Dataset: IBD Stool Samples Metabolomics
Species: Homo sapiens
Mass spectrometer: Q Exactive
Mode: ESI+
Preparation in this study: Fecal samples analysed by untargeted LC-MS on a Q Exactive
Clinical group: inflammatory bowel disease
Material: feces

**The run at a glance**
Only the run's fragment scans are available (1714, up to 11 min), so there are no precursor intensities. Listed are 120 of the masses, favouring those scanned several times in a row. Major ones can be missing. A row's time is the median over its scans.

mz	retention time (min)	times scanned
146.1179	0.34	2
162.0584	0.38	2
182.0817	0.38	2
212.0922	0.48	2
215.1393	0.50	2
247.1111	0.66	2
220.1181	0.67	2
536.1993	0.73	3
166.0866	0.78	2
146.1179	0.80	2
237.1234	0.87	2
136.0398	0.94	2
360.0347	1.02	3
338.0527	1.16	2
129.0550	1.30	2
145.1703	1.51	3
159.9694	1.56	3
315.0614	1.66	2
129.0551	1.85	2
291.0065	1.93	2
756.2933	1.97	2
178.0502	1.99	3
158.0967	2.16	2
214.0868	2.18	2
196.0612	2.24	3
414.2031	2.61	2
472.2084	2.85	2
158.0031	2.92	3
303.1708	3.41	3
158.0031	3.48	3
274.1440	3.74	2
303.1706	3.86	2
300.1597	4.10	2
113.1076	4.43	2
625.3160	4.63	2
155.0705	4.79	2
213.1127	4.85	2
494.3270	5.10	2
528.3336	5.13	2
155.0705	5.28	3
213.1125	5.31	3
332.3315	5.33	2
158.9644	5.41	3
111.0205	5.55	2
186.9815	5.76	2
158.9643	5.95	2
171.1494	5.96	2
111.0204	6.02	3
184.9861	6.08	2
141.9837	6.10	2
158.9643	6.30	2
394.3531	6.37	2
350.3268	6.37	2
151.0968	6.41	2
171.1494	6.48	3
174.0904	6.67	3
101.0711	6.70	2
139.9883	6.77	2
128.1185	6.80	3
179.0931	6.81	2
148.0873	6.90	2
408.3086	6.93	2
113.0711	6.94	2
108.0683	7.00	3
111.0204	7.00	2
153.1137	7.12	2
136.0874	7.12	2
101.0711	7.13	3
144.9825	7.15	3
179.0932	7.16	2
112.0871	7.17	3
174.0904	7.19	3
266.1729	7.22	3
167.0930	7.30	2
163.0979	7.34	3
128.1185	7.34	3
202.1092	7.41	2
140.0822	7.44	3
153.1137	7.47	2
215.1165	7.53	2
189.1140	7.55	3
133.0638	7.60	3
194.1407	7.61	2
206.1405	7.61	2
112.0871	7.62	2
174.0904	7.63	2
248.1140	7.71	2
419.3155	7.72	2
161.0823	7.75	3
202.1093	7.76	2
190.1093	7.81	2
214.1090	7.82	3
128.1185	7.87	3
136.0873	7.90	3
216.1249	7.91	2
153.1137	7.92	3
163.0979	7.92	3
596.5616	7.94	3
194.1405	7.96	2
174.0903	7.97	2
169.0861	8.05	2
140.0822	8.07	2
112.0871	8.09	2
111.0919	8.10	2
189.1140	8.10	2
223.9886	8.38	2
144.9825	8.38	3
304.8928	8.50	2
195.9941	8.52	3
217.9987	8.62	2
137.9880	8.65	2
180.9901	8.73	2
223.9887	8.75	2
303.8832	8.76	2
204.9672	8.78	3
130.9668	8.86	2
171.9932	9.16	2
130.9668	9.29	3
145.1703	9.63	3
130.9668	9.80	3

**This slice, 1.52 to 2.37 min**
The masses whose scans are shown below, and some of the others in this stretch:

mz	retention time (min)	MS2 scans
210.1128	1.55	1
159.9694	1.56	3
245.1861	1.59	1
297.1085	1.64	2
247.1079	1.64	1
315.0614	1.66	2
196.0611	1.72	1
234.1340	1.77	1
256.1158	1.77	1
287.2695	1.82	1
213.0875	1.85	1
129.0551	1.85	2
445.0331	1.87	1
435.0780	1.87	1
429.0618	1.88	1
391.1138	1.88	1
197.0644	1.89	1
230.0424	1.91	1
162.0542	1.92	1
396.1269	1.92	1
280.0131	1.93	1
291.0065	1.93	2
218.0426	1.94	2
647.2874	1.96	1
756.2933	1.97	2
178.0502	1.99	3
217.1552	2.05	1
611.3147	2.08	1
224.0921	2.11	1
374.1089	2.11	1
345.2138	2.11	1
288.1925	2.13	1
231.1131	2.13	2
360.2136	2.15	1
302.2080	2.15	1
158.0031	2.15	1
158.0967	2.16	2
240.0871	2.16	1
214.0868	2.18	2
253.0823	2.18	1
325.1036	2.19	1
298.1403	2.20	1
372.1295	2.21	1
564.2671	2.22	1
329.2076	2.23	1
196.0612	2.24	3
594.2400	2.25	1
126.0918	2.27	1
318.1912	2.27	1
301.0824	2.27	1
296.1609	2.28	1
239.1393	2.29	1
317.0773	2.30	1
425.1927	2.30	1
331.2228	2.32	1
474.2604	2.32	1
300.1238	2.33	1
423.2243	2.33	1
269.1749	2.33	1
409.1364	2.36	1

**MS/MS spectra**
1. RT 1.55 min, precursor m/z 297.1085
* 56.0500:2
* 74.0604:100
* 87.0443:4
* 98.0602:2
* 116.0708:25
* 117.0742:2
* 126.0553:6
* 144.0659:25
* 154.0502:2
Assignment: Ion C13H17N2O6+, likely [M+H]+ of C13H16N2O6; structure open. (p = 0.97).
Peaks: 74.0604 C3H8NO+; 116.0708 C5H10NO2+; 126.0553 C6H8NO2+; 144.0659 C6H10NO3+

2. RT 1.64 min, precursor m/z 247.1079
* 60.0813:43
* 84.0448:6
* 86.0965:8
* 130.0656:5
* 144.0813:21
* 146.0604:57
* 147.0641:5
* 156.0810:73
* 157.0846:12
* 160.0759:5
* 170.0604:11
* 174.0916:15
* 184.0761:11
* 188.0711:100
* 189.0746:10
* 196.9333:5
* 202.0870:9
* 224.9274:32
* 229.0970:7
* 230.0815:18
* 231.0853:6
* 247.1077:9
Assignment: Ion C13H15N2O3+, likely [M+H]+ of C13H14N2O3; structure open. (p = 0.81).
Peaks: 60.0813 C3H10N+; 84.0448 C4H6NO+; 130.0656 C9H8N+; 144.0813 C10H10N+; 146.0604 C9H8NO+; 156.0810 C11H10N+; 160.0759 C10H10NO+; 170.0604 C11H8NO+; 174.0916 C11H12NO+; 184.0761 C12H10NO+; 188.0711 C11H10NO2+; 202.0870 C12H12NO2+; 229.0970 C13H13N2O2+; 230.0815 C13H12NO3+; 247.1077 precursor

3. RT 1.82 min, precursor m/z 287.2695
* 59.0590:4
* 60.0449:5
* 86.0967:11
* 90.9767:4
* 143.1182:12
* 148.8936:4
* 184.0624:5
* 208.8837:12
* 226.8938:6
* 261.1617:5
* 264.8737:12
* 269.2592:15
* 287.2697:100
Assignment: Tentative composition C16H35N2O2+.

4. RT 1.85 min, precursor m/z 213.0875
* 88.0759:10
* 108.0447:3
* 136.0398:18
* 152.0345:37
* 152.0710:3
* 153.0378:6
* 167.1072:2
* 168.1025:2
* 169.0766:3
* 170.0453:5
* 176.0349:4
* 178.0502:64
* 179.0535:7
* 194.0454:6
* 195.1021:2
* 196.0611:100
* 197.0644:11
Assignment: [M+NH4]+ of C9H9NO4, probably N-Acetyl Mesalazine, CC(=O)Nc1ccc(O)c(C(=O)O)c1. (p = 0.84). Likely class: Benzene and substituted derivatives.
Peaks: 88.0759 C4H10NO+; 136.0398 C7H6NO2+; 152.0345 C7H6NO3+; 170.0453 C7H8NO4+; 178.0502 C9H8NO3+; 196.0611 C9H10NO4+
Chance of each structure for C9H9NO4 [M+NH4]+: N-Acetyl Mesalazine, CC(=O)Nc1ccc(O)c(C(=O)O)c1: 84%; 5-acetyl-2-amino-4-hydroxybenzoic acid, CC(=O)c1cc(C(=O)O)c(N)cc1O: 3%; not listed: 13%

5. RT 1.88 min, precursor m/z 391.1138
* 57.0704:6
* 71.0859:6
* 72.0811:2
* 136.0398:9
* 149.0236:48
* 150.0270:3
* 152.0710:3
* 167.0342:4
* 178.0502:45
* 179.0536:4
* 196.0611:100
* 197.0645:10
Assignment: Elutes with scan 4, and together they fit one molecule, C9H9NO4, as [M+NH4]+ there and [2M+H]+ here. So this ion is probably C18H19N2O8+.
Peaks: 57.0704 C4H9+; 71.0859 C5H11+; 136.0398 C7H6NO2+; 149.0236 C8H5O3+; 167.0342 C8H7O4+; 178.0502 C9H8NO3+; 196.0611 C9H10NO4+

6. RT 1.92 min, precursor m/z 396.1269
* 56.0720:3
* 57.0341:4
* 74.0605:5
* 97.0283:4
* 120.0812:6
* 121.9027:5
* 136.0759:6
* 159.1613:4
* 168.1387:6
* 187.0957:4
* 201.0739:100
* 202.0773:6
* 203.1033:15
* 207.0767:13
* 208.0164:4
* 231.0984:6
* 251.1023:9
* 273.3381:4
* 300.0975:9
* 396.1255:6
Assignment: The ion is C16H23NNaO9+. This ion alone may not settle the call. (p = 0.91).
Peaks: 57.0341 C3H5O+; 74.0605 C3H8NO+; 97.0283 C5H5O2+; 120.0812 C8H10N+; 136.0759 C8H10NO+; 168.1387 C10H18NO+; 201.0739 C7H14NaO5+; 396.1255 precursor

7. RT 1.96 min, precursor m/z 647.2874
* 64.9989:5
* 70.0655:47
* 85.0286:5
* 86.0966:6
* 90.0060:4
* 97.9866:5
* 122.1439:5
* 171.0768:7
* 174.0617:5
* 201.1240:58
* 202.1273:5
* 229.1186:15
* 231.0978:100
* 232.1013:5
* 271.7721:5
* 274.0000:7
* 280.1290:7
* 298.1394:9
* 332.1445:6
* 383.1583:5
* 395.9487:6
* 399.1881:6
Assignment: Ion C26H43N6O13+, likely [M+H]+ of C26H42N6O13; structure open. (p = 0.97). Likely class: Polypeptides.
Peaks: 70.0655 C4H8N+; 85.0286 C4H5O2+; 86.0966 C5H12N+; 97.9866 C3NO3+; 171.0768 C7H11N2O3+; 201.1240 C9H17N2O3+; 229.1186 C10H17N2O4+; 231.0978 C9H15N2O5+; 280.1290 C13H18N3O4+
Chance of each structure for C26H42N6O13 [M+H]+: CC(C)CC(NC(=O)C(N)CC(=O)O)C(=O)NC(CO)C(=O)NC(C(=O)N1CCCC1C(=O)NC(CC(=O)O)C(=O)O)C(C)O (in silico): 12%; not listed: 88%

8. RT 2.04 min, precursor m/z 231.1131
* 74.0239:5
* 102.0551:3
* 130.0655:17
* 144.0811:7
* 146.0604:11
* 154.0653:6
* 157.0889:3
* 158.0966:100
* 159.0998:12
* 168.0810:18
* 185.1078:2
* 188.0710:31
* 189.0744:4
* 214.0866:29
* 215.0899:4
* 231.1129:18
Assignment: Putatively Tetrahydroharman-3-carboxylic acid (C13H14N2O2, [M+H]+): c1ccc2[nH]c3c(c2c1)CC(C(=O)O)NC3C. Belongs to Alkaloids and derivatives / Harmala alkaloids.
Peaks: 74.0239 C2H4NO2+; 102.0551 C4H8NO2+; 130.0655 C9H8N+ indolylmethyl (quinolinium); 144.0811 C10H10N+; 146.0604 C9H8NO+; 154.0653 C11H8N+; 158.0966 C11H12N+; 168.0810 C12H10N+; 185.1078 C12H13N2+; 188.0710 C11H10NO2+; 214.0866 C13H12NO2+; 231.1129 precursor

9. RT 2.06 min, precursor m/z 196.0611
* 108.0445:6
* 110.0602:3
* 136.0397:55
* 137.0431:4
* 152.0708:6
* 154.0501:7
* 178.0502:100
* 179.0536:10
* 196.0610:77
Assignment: The ion is C9H10NO4+. (p = 1.00).
Peaks: 108.0445 C6H6NO+; 136.0397 C7H6NO2+; 152.0708 C8H10NO2+; 154.0501 C7H8NO3+; 178.0502 C9H8NO3+; 196.0610 precursor

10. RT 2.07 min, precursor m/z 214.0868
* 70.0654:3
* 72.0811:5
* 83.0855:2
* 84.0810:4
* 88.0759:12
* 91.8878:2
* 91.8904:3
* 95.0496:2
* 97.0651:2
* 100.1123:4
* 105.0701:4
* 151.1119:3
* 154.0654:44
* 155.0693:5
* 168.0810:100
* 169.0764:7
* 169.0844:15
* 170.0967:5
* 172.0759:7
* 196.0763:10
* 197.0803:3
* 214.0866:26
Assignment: Appears at about the same time as scan 8, and together they fit one molecule, C13H14N2O2, as [M+H]+ there and [M+H-NH3]+ here. So this ion is probably C13H12NO2+.
Peaks: 154.0654 C11H8N+; 168.0810 C12H10N+; 170.0967 C12H12N+; 172.0759 C11H10NO+; 196.0763 C13H10NO+; 214.0866 precursor

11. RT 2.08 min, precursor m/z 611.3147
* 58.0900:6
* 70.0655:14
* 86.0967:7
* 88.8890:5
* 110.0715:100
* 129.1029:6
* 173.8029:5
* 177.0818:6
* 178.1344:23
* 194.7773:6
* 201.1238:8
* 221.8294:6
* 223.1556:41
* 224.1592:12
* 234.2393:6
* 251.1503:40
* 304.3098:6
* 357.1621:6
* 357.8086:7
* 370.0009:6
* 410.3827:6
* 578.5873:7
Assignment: Ion C26H43N8O9+, likely [M+H]+ of C26H42N8O9; structure open. (p = 0.95).
Peaks: 70.0655 C4H8N+; 86.0967 C5H12N+; 110.0715 C5H8N3+; 129.1029 C6H13N2O+; 178.1344 C10H16N3+; 201.1238 C9H17N2O3+; 223.1556 C11H19N4O+; 357.1621 C11H25N4O9+

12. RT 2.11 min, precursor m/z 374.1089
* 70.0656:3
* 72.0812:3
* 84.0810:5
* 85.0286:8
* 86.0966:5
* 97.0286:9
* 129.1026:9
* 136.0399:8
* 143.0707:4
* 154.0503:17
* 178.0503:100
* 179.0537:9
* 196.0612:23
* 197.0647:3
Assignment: The ion is C15H20NO10+. This scan alone may not settle the call. (p = 0.92).
Peaks: 85.0286 C4H5O2+; 97.0286 C5H5O2+; 154.0503 C7H8NO3+; 178.0503 C9H8NO3+; 196.0612 C9H10NO4+

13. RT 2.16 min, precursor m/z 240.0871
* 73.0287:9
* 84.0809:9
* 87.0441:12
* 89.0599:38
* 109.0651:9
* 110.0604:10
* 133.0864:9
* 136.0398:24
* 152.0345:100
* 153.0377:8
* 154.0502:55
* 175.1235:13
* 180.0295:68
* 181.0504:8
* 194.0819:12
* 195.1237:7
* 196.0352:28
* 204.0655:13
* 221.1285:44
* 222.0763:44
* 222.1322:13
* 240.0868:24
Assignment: Ion C11H14NO5+, likely [M+H]+ of C11H13NO5; structure open. (p = 0.98). Likely class: Benzene and substituted derivatives.
Peaks: 73.0287 C3H5O2+; 84.0809 C5H10N+; 87.0441 C4H7O2+; 89.0599 C4H9O2+; 109.0651 C7H9O+; 110.0604 C6H8NO+; 136.0398 C7H6NO2+; 152.0345 C7H6NO3+; 154.0502 C7H8NO3+; 180.0295 C8H6NO4+; 181.0504 C9H9O4+; 194.0819 C10H12NO3+; 204.0655 C11H10NO3+; 222.0763 C11H12NO4+; 240.0868 precursor
Chance of each structure for C11H13NO5 [M+H]+: CC(O)CC(=O)Nc1ccc(O)c(C(=O)O)c1 (in silico): 8%; O=C(CCCO)Nc1ccc(O)c(C(=O)O)c1 (in silico): 7%; not listed: 85%

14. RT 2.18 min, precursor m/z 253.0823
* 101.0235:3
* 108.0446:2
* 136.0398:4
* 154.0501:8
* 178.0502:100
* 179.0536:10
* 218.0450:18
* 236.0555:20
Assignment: The ion is C11H13N2O5+. (p = 1.00).
Peaks: 136.0398 C7H6NO2+; 154.0501 C7H8NO3+; 178.0502 C9H8NO3+; 218.0450 C11H8NO4+; 236.0555 C11H10NO5+

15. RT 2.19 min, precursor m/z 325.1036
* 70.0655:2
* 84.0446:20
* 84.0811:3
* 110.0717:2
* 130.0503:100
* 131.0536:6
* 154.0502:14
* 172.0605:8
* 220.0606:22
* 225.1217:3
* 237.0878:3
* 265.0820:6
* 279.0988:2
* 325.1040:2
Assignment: Ion C14H17N2O7+, likely [M+H]+ of C14H16N2O7; structure open. (p = 0.99). Likely class: Carboxylic acids and derivatives.
Peaks: 84.0446 C4H6NO+; 130.0503 C5H8NO3+; 154.0502 C7H8NO3+; 172.0605 C7H10NO4+; 220.0606 C11H10NO4+; 265.0820 C12H13N2O5+; 325.1040 precursor
Chance of each structure for C14H16N2O7 [M+H]+: CC(=O)NC(CCC(=O)Nc1ccc(O)c(C(=O)O)c1)C(=O)O (in silico): 15%; CC(=O)NC(CCC(=O)Nc1cc(O)cc(C(=O)O)c1)C(=O)O (in silico): 3%; not listed: 82%

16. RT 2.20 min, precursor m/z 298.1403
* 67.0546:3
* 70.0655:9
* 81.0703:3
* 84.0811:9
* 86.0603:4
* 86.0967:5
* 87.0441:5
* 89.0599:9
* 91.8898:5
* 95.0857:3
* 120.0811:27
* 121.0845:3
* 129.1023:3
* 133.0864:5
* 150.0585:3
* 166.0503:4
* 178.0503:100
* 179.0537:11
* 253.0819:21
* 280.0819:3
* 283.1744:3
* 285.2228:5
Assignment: Tentative composition C13H20N3O5+. (p = 0.55).
Peaks: 70.0655 C4H8N+; 84.0811 C5H10N+; 86.0603 C4H8NO+; 86.0967 C5H12N+; 87.0441 C4H7O2+; 89.0599 C4H9O2+; 120.0811 C8H10N+; 133.0864 C6H13O3+; 166.0503 C8H8NO3+; 178.0503 C9H8NO3+; 253.0819 C11H13N2O5+

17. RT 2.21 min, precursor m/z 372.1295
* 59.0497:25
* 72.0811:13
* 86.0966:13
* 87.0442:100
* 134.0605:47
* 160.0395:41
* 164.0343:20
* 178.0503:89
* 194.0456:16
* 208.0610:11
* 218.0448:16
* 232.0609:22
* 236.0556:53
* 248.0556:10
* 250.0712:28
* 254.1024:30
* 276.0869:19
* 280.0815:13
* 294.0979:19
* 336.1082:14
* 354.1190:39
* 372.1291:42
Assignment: The ion is C16H22NO9+. (p = 0.95).
Peaks: 59.0497 C3H7O+; 72.0811 C4H10N+; 86.0966 C5H12N+; 87.0442 C4H7O2+; 134.0605 C8H8NO+; 160.0395 C9H6NO2+; 164.0343 C8H6NO3+; 178.0503 C9H8NO3+; 194.0456 C9H8NO4+; 208.0610 C10H10NO4+; 236.0556 C11H10NO5+; 250.0712 C12H12NO5+; 254.1024 C12H16NO5+; 276.0869 C14H14NO5+; 280.0815 C13H14NO6+; 294.0979 C14H16NO6+; 336.1082 C16H18NO7+; 354.1190 C16H20NO8+; 372.1291 precursor

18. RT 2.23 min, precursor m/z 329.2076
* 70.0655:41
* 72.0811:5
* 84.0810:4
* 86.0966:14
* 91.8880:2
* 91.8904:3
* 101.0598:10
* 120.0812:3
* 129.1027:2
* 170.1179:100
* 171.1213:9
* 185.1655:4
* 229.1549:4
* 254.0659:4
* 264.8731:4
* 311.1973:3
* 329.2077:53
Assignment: Ion C16H29N2O5+, likely [M+H]+ of C16H28N2O5; structure open. (p = 0.88). Likely class: Carboxylic acids and derivatives.
Peaks: 70.0655 C4H8N+; 72.0811 C4H10N+; 84.0810 C5H10N+; 86.0966 C5H12N+; 101.0598 C5H9O2+; 170.1179 C9H16NO2+; 329.2077 precursor

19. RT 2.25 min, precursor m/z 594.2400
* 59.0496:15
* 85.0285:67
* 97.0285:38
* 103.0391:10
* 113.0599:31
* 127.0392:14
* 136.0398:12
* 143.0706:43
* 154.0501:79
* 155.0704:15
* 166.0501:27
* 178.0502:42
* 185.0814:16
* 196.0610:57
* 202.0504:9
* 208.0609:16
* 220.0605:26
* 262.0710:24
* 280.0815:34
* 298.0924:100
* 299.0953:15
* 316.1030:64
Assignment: The ion is C25H40NO15+. (p = 0.92). Likely class: Benzene and substituted derivatives.
Peaks: 59.0496 C3H7O+; 85.0285 C4H5O2+; 97.0285 C5H5O2+; 103.0391 C4H7O3+; 113.0599 C6H9O2+; 127.0392 C6H7O3+; 136.0398 C7H6NO2+; 143.0706 C7H11O3+; 154.0501 C7H8NO3+; 155.0704 C8H11O3+; 166.0501 C8H8NO3+; 178.0502 C9H8NO3+; 185.0814 C9H13O4+; 196.0610 C9H10NO4+; 202.0504 C11H8NO3+; 208.0609 C10H10NO4+; 220.0605 C11H10NO4+; 262.0710 C13H12NO5+; 280.0815 C13H14NO6+; 298.0924 C13H16NO7+; 316.1030 C13H18NO8+

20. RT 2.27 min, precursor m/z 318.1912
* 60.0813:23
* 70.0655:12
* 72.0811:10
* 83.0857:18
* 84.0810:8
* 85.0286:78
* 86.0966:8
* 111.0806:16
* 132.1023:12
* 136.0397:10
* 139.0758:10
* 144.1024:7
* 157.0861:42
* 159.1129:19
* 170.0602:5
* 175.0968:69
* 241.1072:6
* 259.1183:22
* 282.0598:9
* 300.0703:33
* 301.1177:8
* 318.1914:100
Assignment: [M+H]+ of CAR 8:1;O2, C15H27NO6 (rule-based lipid annotation).
Peaks: 60.0813 C3H10N+; 70.0655 C4H8N+; 72.0811 C4H10N+; 83.0857 C6H11+; 84.0810 C5H10N+; 85.0286 C4H5O2+; 86.0966 C5H12N+; 111.0806 C7H11O+; 132.1023 C6H14NO2+; 136.0397 C7H6NO2+; 139.0758 C8H11O2+; 144.1024 C7H14NO2+; 157.0861 C8H13O3+; 170.0602 C11H8NO+; 175.0968 C8H15O4+; 241.1072 C12H17O5+; 259.1183 C12H19O6+; 318.1914 precursor

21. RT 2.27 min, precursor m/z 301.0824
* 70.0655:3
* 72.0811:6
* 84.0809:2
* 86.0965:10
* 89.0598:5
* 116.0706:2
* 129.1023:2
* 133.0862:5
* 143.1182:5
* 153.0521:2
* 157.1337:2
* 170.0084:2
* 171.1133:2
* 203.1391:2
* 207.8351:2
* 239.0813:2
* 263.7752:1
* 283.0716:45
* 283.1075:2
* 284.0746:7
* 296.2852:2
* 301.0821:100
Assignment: Ion C15H13N2O5+, likely [M+H]+ of C15H12N2O5; structure open. (p = 0.81).
Peaks: 239.0813 C14H11N2O2+; 283.0716 C15H11N2O4+; 301.0821 precursor
Chance of each structure for C15H12N2O5 [M+H]+: CN(C)c1ccc2nc3c(C(=O)O)cc(=O)c(O)c-3oc2c1: 42%; 5-[[4-(carboxymethyl)phenyl]diazenyl]-2-hydroxybenzoic acid, O=C(O)Cc1ccc(N=Nc2ccc(O)c(C(=O)O)c2)cc1: 7%; not listed: 51%

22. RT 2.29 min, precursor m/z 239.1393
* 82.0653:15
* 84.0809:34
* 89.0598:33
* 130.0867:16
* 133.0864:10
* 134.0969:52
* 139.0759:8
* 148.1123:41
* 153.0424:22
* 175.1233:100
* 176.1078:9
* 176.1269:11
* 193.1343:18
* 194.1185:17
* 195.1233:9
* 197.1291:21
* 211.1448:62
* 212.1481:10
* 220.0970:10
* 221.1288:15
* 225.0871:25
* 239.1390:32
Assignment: Tentative composition C12H19N2O3+. (p = 0.82). Likely class: Carboxylic acids and derivatives.
Peaks: 82.0653 C5H8N+; 84.0809 C5H10N+; 130.0867 C6H12NO2+; 134.0969 C9H12N+; 139.0759 C8H11O2+; 148.1123 C10H14N+; 153.0424 C7H7NO3+•; 175.1233 C11H15N2+; 176.1078 C11H14NO+; 193.1343 C11H17N2O+; 194.1185 C11H16NO2+; 197.1291 C10H17N2O2+; 211.1448 C11H19N2O2+; 221.1288 C12H17N2O2+; 239.1390 precursor
Chance of each structure for C12H18N2O3 [M+H]+: 2-amino-6-(2-formyl-5-methylpyrrol-1-yl)hexanoic acid, Cc1ccc(C=O)n1CCCCC(N)C(=O)O (in silico): 19%; not listed: 81%

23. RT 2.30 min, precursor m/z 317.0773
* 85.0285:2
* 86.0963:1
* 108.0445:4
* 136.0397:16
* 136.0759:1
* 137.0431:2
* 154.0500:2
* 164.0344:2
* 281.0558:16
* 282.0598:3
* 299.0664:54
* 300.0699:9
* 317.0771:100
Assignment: Ion C15H13N2O6+, likely [M+H]+ of C15H12N2O6; structure open. (p = 0.98). Likely class: Benzene and substituted derivatives.
Peaks: 108.0445 C6H6NO+; 136.0397 C7H6NO2+; 164.0344 C8H6NO3+; 281.0558 C15H9N2O4+; 299.0664 C15H11N2O5+; 317.0771 precursor

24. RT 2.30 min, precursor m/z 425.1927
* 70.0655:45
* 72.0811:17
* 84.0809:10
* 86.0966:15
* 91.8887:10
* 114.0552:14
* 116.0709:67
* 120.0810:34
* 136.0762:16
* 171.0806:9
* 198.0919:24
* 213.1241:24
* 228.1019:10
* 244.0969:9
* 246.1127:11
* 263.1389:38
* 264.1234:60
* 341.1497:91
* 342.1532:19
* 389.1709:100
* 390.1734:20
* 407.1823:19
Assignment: Ion C20H29N2O8+, likely [M+H]+ of C20H28N2O8; structure open. (p = 0.93). Likely class: Carboxylic acids and derivatives.
Peaks: 70.0655 C4H8N+; 72.0811 C4H10N+; 84.0809 C5H10N+; 86.0966 C5H12N+; 114.0552 C5H8NO2+; 116.0709 C5H10NO2+; 120.0810 C8H10N+; 136.0762 C8H10NO+; 171.0806 C12H11O+; 198.0919 C13H12NO+; 213.1241 C10H17N2O3+; 228.1019 C14H14NO2+; 244.0969 C14H14NO3+; 246.1127 C14H16NO3+; 263.1389 C14H19N2O3+; 264.1234 C14H18NO4+; 341.1497 C19H21N2O4+; 389.1709 C20H25N2O6+; 407.1823 C20H27N2O7+
Chance of each structure for C20H28N2O8 [M+H]+: O=C(CNC(Cc1ccccc1)C(=O)N1CCCC1C(=O)O)C(O)C(O)C(O)CO (in silico): 13%; O=C(O)C1CCCN1C(=O)C(Cc1ccccc1)NCC1(O)OC(CO)C(O)C1O (in silico): 4%; not listed: 83%

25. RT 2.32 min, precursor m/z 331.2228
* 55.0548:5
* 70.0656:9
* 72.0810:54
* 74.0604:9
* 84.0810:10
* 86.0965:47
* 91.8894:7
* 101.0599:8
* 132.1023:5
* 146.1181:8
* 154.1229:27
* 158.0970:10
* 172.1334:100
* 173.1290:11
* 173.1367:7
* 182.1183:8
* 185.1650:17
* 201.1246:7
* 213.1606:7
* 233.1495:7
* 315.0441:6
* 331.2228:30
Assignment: Ion C16H31N2O5+, likely [M+H]+ of C16H30N2O5; structure open. (p = 0.97). Likely class: Carboxylic acids and derivatives.
Peaks: 55.0548 C4H7+; 70.0656 C4H8N+; 72.0810 C4H10N+; 74.0604 C3H8NO+; 84.0810 C5H10N+; 86.0965 C5H12N+; 101.0599 C5H9O2+; 132.1023 C6H14NO2+; 146.1181 C7H16NO2+; 154.1229 C9H16NO+; 158.0970 C11H12N+; 172.1334 C9H18NO2+; 173.1290 C8H17N2O2+; 182.1183 C10H16NO2+; 185.1650 C10H21N2O+; 201.1246 C9H17N2O3+; 213.1606 C11H21N2O2+; 233.1495 C10H21N2O4+; 331.2228 precursor

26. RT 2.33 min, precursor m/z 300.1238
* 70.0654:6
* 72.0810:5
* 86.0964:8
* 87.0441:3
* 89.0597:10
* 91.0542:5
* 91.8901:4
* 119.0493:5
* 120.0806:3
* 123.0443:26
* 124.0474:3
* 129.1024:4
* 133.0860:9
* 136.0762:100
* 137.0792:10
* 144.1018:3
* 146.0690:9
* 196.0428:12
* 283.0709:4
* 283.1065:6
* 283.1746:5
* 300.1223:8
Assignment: The ion is C17H18NO4+. (p = 0.97).
Peaks: 70.0654 C4H8N+; 72.0810 C4H10N+; 86.0964 C5H12N+; 91.0542 C7H7+; 119.0493 C8H7O+; 123.0443 C7H7O2+; 136.0762 C8H10NO+; 300.1223 precursor

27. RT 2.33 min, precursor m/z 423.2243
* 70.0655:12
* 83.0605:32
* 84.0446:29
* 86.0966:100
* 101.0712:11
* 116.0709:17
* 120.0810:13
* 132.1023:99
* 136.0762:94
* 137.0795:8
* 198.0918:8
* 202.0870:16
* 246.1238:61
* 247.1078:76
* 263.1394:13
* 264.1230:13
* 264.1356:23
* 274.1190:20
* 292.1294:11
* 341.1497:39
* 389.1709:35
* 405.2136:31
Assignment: Ion C20H31N4O6+, likely [M+H]+ of C20H30N4O6; structure open. (p = 0.97). Likely class: Polypeptides.
Peaks: 70.0655 C4H8N+; 83.0605 C4H7N2+; 84.0446 C4H6NO+; 86.0966 C5H12N+; 101.0712 C4H9N2O+; 116.0709 C5H10NO2+; 120.0810 C8H10N+; 132.1023 C6H14NO2+; 136.0762 C8H10NO+; 198.0918 C13H12NO+; 202.0870 C12H12NO2+; 246.1238 C13H16N3O2+; 247.1078 C13H15N2O3+; 263.1394 C14H19N2O3+; 264.1230 C14H18NO4+; 264.1356 C13H18N3O3+; 274.1190 C14H16N3O3+; 292.1294 C14H18N3O4+; 341.1497 C19H21N2O4+; 405.2136 C20H29N4O5+
Chance of each structure for C20H30N4O6 [M+H]+: Gln-Tyr-Leu, CC(C)CC(NC(=O)C(Cc1ccc(O)cc1)NC(=O)C(N)CCC(N)=O)C(=O)O: 17%; Gln-Tyr-Ile, CCC(C)C(NC(=O)C(Cc1ccc(O)cc1)NC(=O)C(N)CCC(N)=O)C(=O)O: 14%; not listed: 69%

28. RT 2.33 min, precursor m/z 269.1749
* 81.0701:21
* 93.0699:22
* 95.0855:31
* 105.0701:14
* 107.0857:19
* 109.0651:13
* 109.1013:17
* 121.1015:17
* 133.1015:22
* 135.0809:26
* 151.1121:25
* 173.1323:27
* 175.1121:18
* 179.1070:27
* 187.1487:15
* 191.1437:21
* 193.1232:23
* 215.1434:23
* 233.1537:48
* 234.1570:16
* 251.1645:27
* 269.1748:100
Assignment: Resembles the [M+H-H2O]+ spectrum of FA 18:2;O3 (m/z 311.2217); the precursor differs by -C3H6. That gives C15H25O4+. The link is tentative.
Peaks: 81.0701 C6H9+; 93.0699 C7H9+; 95.0855 C7H11+; 105.0701 C8H9+; 107.0857 C8H11+; 109.0651 C7H9O+; 109.1013 C8H13+; 121.1015 C9H13+; 133.1015 C10H13+; 135.0809 C9H11O+; 151.1121 C10H15O+; 173.1323 C13H17+; 187.1487 C14H19+; 193.1232 C12H17O2+; 215.1434 C15H19O+; 233.1537 C15H21O2+; 251.1645 C15H23O3+; 269.1748 precursor

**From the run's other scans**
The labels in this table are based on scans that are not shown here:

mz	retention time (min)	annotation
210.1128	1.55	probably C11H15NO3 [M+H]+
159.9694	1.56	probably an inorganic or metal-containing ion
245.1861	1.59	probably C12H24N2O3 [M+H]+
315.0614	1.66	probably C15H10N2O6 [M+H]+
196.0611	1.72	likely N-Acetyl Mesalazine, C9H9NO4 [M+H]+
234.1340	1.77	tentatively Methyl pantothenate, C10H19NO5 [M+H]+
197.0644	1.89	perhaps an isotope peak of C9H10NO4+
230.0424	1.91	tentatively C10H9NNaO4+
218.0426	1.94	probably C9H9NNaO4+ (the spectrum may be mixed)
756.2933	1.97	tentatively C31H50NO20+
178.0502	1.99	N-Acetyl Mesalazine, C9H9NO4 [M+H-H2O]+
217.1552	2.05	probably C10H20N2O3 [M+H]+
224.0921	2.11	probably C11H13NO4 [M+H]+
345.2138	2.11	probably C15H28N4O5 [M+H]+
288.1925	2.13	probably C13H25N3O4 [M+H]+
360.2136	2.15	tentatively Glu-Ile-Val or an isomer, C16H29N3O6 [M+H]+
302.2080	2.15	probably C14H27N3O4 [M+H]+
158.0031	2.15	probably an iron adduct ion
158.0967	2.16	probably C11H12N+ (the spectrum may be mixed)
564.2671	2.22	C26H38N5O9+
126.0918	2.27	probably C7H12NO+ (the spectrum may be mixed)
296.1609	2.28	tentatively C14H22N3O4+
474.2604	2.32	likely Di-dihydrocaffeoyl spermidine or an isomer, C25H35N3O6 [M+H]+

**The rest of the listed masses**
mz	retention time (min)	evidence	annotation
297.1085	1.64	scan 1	probably C13H16N2O6 [M+H]+
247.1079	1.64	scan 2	probably C13H14N2O3 [M+H]+
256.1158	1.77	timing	probably [M+Na]+ of the molecule that gives 234.1340 (tentatively Methyl pantothenate)
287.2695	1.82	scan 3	tentatively C16H35N2O2+
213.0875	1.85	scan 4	likely N-Acetyl Mesalazine, C9H9NO4 [M+NH4]+
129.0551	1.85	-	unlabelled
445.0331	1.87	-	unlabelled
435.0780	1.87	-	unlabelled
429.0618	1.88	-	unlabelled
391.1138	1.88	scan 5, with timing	probably [2M+H]+ of the molecule that gives 213.0875 (likely N-Acetyl Mesalazine)
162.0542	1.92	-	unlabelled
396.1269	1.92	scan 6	probably C16H23NNaO9+
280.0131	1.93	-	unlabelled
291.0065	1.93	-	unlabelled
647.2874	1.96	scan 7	probably C26H42N6O13 [M+H]+
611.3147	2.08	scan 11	probably C26H42N8O9 [M+H]+
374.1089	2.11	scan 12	probably C15H20NO10+
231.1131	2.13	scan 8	putatively Tetrahydroharman-3-carboxylic acid, C13H14N2O2 [M+H]+
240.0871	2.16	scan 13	probably C11H13NO5 [M+H]+
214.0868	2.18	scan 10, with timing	probably [M+H-NH3]+ of the molecule that gives 231.1131 (putatively Tetrahydroharman-3-carboxylic acid)
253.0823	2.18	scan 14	C11H13N2O5+
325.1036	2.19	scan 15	probably C14H16N2O7 [M+H]+
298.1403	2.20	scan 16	tentatively C13H20N3O5+
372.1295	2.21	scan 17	C16H22NO9+
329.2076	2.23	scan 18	probably C16H28N2O5 [M+H]+
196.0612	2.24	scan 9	C9H10NO4+
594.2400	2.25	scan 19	C25H40NO15+
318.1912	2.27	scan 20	CAR 8:1;O2, C15H27NO6 [M+H]+
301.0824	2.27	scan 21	probably C15H12N2O5 [M+H]+
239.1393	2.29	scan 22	tentatively C12H19N2O3+
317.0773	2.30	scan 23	probably C15H12N2O6 [M+H]+
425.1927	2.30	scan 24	probably C20H28N2O8 [M+H]+
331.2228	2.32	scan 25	probably C16H30N2O5 [M+H]+
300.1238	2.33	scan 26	C17H18NO4+
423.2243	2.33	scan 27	probably C20H30N4O6 [M+H]+
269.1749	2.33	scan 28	C15H25O4+
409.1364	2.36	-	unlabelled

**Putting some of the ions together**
- At 1.77 min, 2 masses probably come from one molecule, tentatively Methyl pantothenate (C10H19NO5): 234.1340 [M+H]+ and 256.1158 [M+Na]+.
- At 1.85 min, 2 masses probably come from one molecule, likely N-Acetyl Mesalazine (C9H9NO4): 213.0875 [M+NH4]+ and 391.1138 [2M+H]+.
- At 2.13 min, 2 masses probably come from one molecule, putatively Tetrahydroharman-3-carboxylic acid (C13H14N2O2): 231.1131 [M+H]+ and 214.0868 [M+H-NH3]+.